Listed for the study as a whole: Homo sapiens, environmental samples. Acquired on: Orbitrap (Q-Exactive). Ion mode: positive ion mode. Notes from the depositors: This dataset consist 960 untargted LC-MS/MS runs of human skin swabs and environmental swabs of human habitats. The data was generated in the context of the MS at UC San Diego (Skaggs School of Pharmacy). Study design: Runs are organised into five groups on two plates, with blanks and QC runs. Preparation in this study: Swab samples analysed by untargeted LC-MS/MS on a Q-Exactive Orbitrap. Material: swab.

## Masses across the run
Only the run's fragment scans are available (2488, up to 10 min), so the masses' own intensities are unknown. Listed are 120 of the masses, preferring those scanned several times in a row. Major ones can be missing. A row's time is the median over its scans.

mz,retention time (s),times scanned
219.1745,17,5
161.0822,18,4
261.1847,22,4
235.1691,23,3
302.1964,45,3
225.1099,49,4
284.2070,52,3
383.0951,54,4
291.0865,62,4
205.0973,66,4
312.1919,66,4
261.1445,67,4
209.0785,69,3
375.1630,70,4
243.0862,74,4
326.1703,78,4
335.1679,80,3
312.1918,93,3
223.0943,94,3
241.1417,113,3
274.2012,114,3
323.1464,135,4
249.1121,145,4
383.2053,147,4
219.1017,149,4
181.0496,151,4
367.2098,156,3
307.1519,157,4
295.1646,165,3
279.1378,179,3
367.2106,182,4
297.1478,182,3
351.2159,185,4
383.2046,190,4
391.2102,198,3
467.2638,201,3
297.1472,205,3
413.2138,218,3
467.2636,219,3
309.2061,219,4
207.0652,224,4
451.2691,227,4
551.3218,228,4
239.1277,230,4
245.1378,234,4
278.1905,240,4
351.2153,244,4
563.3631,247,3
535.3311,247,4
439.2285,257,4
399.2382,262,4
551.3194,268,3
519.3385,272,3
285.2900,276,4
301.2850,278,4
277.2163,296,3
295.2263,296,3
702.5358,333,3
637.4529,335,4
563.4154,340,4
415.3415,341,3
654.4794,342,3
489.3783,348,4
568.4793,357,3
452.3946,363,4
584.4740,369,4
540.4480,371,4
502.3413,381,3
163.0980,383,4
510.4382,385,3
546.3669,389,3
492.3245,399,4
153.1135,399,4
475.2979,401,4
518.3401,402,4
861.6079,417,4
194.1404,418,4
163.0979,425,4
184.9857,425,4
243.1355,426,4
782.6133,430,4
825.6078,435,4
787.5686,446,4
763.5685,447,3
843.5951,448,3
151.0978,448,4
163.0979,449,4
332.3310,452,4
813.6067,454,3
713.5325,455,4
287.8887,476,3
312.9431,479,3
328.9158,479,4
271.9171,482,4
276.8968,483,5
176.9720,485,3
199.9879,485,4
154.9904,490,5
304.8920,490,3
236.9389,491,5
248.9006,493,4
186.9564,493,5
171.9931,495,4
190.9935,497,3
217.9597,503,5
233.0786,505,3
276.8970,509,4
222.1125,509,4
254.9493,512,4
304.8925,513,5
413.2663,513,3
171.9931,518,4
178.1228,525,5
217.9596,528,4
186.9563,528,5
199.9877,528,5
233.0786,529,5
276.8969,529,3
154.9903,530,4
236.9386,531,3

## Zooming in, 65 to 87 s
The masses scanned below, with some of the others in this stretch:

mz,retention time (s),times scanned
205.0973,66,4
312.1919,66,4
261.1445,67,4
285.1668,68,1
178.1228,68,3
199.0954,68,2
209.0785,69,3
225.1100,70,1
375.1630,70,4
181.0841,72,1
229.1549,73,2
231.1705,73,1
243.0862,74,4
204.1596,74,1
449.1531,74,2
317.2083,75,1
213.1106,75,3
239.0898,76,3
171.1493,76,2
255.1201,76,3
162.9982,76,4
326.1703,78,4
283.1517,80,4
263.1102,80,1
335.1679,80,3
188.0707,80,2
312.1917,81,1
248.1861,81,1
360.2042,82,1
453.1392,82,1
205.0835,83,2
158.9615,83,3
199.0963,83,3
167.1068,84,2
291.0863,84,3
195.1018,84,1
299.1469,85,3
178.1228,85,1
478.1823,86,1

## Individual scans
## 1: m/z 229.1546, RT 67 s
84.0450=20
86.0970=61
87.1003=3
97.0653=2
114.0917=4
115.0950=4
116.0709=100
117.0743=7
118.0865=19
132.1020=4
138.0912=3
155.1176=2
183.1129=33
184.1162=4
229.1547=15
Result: Ion C11H21N2O3+, likely [M+H]+ of C11H20N2O3; structure open. Likely class: Carboxylic acids and derivatives.
Chance of each structure for C11H20N2O3 [M+H]+: Leucylproline, CC(C)CC(N)C(=O)N1CCCC1C(=O)O, p=7% | H-Ile-Pro-OH, CCC(C)C(N)C(=O)N1CCCC1C(=O)O, p=4% | other, p=89%
Peaks: m/z 84.0450 C4H6NO+ | m/z 86.0970 C5H12N+ | m/z 114.0917 C6H12NO+ | m/z 116.0709 C5H10NO2+ | m/z 118.0865 C5H12NO2+ | m/z 132.1020 C6H14NO2+ | m/z 183.1129 C9H15N2O2+ | m/z 229.1547 C11H21N2O3+ precursor

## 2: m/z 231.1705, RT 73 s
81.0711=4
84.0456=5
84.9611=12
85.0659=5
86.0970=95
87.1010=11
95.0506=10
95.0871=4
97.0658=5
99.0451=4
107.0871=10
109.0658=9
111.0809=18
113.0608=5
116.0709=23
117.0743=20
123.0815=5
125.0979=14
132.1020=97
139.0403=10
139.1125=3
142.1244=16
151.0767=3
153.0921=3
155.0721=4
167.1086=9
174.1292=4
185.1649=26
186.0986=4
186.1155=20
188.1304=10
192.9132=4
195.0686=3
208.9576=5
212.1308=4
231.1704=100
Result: Ion C11H23N2O3+, likely [M+H]+ of C11H22N2O3; structure open. Likely class: Carboxylic acids and derivatives.
Peaks: m/z 86.0970 C5H12N+ | m/z 97.0658 C6H9O+ | m/z 109.0658 C7H9O+ | m/z 111.0809 C7H11O+ | m/z 113.0608 C6H9O2+ | m/z 116.0709 C5H10NO2+ | m/z 123.0815 C8H11O+ | m/z 132.1020 C6H14NO2+ | m/z 185.1649 C10H21N2O+ | m/z 231.1704 C11H23N2O3+ precursor

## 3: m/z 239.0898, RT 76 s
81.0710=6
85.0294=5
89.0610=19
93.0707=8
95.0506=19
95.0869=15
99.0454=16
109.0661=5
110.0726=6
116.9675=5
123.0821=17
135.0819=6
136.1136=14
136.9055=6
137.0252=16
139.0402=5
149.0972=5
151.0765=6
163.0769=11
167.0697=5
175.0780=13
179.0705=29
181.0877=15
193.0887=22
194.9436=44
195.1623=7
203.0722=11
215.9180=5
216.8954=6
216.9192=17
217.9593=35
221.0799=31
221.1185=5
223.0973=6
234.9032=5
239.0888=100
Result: Composition C10H16NaO5+; not identified further. This scan alone may not settle the call.

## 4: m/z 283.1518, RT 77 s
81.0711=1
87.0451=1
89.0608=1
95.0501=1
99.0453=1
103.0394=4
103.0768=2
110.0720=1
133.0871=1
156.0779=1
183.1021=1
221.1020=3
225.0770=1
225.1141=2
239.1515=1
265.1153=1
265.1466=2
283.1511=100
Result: Ion formula probably C13H24NaO5+. This scan alone may not settle the call.

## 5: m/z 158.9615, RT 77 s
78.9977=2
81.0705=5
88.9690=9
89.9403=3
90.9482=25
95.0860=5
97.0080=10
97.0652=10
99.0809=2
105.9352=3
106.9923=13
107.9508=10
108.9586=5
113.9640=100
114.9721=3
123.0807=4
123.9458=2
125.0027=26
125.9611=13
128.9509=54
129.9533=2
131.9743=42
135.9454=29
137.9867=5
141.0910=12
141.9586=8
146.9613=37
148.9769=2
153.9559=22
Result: Reads as salt cluster ion.

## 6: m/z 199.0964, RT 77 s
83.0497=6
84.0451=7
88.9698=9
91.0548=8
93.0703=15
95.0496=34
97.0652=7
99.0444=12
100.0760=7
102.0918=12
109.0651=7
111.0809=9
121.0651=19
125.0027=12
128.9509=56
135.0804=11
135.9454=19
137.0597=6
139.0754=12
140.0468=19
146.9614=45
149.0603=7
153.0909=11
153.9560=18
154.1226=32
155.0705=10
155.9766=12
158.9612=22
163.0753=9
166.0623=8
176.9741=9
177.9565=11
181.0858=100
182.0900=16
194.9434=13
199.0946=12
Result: Composition C10H15O4+; not identified further. This scan alone may not settle the call. Some main peaks are unassigned, so the spectrum may be mixed.

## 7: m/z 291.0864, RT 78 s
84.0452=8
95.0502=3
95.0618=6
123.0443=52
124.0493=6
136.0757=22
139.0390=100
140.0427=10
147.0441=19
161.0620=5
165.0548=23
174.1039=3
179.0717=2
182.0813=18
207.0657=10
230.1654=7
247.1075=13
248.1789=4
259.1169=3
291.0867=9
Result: [M+H]+ of C15H14O6; best candidate, uncertain: epicatechin, Oc1cc(O)c2c(c1)OC(c1ccc(O)c(O)c1)C(O)C2.
Chance of each structure for C15H14O6 [M+H]+: epicatechin, Oc1cc(O)c2c(c1)OC(c1ccc(O)c(O)c1)C(O)C2, p=61% | Oc1cc(O)c(CC2OC2c2ccc(O)c(O)c2)c(O)c1, p=3% | 2-(2,3-dihydroxyphenyl)-3,4-dihydro-2H-chromene-3,5,7-triol, Oc1cc(O)c2c(c1)OC(c1cccc(O)c1O)C(O)C2, p=3% | other, p=33%
Peaks: m/z 123.0443 C7H7O2+ | m/z 139.0390 C7H7O3+ | m/z 147.0441 C9H7O2+ | m/z 165.0548 C9H9O3+ | m/z 207.0657 C11H11O4+ | m/z 291.0867 C15H15O6+ precursor

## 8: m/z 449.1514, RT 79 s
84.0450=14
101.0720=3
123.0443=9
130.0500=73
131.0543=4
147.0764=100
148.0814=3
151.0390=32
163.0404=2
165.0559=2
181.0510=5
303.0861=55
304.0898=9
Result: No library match. No confident formula. By mass alone: 147.0764 C5H11N2O3+, 130.0500 C5H8NO3+, 123.0443 C7H7O2+, 84.0450 C4H6NO+.

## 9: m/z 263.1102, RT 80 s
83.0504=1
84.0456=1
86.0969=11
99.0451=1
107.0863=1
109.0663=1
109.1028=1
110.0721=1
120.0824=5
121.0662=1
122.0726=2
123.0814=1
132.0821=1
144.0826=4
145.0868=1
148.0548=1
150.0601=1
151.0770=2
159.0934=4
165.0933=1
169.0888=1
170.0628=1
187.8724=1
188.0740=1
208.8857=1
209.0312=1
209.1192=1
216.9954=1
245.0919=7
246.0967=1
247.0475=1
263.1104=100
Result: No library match. No confident formula. By mass alone: 123.0814 C8H11O+, 107.0863 C8H11+, 86.0969 C5H12N+.

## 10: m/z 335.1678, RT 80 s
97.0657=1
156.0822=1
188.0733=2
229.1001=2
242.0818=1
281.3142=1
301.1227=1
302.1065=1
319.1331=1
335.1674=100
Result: Composition C13H28NaO8+; not identified further. Another ion of the same compound would help confirm this.

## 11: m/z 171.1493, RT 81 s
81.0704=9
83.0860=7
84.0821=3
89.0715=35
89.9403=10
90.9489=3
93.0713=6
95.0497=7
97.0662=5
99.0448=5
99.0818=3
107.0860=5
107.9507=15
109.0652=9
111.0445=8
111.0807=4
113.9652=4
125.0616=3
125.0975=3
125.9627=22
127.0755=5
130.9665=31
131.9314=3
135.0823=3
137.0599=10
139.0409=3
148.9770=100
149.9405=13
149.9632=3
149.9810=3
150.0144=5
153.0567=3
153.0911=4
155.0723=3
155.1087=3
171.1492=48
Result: Ion formula probably C9H19N2O+. This scan alone may not settle the call. Some main peaks are unassigned, so the spectrum may be mixed.

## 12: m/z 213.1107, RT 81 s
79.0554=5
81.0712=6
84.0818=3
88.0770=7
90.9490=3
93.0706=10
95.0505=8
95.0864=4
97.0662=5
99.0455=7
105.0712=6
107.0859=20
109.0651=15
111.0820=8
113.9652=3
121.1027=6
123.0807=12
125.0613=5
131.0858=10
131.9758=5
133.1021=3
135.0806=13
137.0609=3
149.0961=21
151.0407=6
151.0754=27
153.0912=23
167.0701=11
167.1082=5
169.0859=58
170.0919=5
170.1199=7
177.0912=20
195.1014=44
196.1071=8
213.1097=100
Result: Ion formula probably C9H18NaO4+. The call may need more than this one scan.

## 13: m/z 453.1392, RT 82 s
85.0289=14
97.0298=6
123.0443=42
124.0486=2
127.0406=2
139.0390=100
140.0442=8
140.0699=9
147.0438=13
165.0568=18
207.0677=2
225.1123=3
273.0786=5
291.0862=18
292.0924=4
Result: Ion C21H25O11+, likely [M+H]+ of C21H24O11; structure open. Likely class: Flavonoids.
Chance of each structure for C21H24O11 [M+H]+: Catechin 7-O-glucopyranoside, OCC1OC(Oc2cc(O)c3c(c2)OC(c2ccc(O)c(O)c2)C(O)C3)C(O)C(O)C1O, p=50% | Catechin-5-O-glucoside, OCC1OC(Oc2cc(O)cc3c2CC(O)C(c2ccc(O)c(O)c2)O3)C(O)C(O)C1O, p=17% | Catechin 4'-O-glucopyranoside, OCC1OC(Oc2ccc(C3Oc4cc(O)cc(O)c4CC3O)cc2O)C(O)C(O)C1O, p=7% | Catechin 3'-glucoside, OCC1OC(Oc2cc(C3Oc4cc(O)cc(O)c4CC3O)ccc2O)C(O)C(O)C1O, p=5% | other, p=21%
Peaks: m/z 85.0289 C4H5O2+ | m/z 123.0443 C7H7O2+ | m/z 139.0390 C7H7O3+ | m/z 147.0438 C9H7O2+ | m/z 291.0862 C15H15O6+

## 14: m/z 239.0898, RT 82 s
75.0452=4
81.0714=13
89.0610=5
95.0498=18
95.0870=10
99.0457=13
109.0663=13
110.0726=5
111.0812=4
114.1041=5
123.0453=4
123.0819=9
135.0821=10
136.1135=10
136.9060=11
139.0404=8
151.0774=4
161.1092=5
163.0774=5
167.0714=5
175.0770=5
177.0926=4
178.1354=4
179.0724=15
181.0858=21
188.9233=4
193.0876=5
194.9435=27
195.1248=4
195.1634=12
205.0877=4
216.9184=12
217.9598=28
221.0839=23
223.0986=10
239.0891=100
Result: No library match. No confident formula. By mass alone: 111.0812 C7H11O+, 95.0498 C6H7O+.

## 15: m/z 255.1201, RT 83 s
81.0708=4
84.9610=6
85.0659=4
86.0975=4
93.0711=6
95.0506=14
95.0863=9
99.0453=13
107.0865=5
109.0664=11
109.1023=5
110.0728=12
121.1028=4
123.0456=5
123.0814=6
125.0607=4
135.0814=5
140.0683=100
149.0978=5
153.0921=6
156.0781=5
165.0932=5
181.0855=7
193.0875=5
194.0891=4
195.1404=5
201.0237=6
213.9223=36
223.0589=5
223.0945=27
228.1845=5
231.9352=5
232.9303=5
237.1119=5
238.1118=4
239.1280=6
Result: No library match. No confident formula. Precursor loses CH4O to 223.0945. By mass alone: 95.0863 C7H11+.

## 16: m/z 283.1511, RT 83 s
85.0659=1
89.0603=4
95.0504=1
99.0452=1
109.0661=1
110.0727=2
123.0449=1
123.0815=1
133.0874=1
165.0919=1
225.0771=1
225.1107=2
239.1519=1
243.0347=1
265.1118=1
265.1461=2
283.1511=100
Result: Ion formula probably C13H24NaO5+.
Peaks: m/z 89.0603 C4H9O2+ | m/z 123.0449 C7H7O2+ | m/z 123.0815 C8H11O+ | m/z 165.0919 C10H13O2+ | m/z 225.1107 C10H18NaO4+ | m/z 283.1511 C13H24NaO5+ precursor

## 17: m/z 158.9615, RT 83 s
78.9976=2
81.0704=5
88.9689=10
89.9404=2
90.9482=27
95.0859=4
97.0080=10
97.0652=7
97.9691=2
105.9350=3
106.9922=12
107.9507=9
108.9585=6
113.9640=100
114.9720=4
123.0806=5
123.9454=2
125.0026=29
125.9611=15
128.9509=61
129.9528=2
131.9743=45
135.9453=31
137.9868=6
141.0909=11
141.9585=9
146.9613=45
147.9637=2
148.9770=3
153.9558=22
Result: Reads as salt cluster ion.

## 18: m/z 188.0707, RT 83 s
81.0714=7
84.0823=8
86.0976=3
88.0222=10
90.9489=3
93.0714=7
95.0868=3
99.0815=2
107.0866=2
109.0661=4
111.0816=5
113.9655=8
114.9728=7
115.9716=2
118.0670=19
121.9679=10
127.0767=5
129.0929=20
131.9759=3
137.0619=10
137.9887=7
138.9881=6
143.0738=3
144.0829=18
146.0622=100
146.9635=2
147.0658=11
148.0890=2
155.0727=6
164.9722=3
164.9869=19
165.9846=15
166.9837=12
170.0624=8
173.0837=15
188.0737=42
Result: Composition C11H10NO2+; not identified further. Some main peaks are unassigned, so the spectrum may be mixed.

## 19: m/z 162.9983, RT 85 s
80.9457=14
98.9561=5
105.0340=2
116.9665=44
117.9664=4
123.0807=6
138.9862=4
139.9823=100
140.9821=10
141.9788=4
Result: Reads as inorganic or metal-containing ion.

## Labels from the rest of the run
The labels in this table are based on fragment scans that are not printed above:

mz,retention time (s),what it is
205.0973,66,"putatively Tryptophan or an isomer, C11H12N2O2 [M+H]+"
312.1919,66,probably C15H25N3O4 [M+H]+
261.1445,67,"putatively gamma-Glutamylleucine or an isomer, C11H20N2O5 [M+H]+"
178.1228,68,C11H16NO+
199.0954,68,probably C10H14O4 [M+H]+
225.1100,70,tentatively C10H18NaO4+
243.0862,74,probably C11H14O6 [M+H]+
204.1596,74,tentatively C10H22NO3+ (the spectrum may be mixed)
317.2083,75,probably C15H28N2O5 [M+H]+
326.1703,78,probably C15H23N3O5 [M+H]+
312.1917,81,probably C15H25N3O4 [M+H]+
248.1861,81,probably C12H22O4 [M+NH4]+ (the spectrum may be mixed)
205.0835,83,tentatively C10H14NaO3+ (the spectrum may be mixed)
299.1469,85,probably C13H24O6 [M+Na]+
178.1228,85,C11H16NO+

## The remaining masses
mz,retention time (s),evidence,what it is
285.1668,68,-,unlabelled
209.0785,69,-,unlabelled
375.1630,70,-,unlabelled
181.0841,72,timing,probably [M+H-H2O]+ of the molecule that gives 199.0954 (C10H14O4)
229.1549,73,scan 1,probably C11H20N2O3 [M+H]+
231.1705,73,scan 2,probably C11H22N2O3 [M+H]+
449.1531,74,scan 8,unlabelled
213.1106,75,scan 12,tentatively C9H18NaO4+
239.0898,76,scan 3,probably C10H16NaO5+
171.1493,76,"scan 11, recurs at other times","tentatively C9H19N2O+ (the spectrum may be mixed) (perhaps background, or a peak's tail)"
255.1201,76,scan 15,unlabelled
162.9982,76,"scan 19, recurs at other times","probably an inorganic or metal-containing ion (perhaps background, or a peak's tail)"
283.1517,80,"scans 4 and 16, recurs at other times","tentatively C13H24NaO5+ (perhaps background, or a peak's tail)"
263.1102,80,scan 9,unlabelled
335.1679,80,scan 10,probably C13H28NaO8+
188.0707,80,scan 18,probably C11H10NO2+ (the spectrum may be mixed)
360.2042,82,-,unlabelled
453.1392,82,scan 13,probably C21H24O11 [M+H]+
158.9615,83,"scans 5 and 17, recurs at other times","probably a salt cluster ion (perhaps background, or a peak's tail)"
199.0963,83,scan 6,probably C10H15O4+ (the spectrum may be mixed)
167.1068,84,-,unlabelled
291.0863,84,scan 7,"tentatively epicatechin, C15H14O6 [M+H]+"
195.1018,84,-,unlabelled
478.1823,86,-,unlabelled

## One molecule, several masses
- At 68 s, 2 masses probably come from one molecule, C10H14O4: 199.0954 [M+H]+ and 181.0841 [M+H-H2O]+.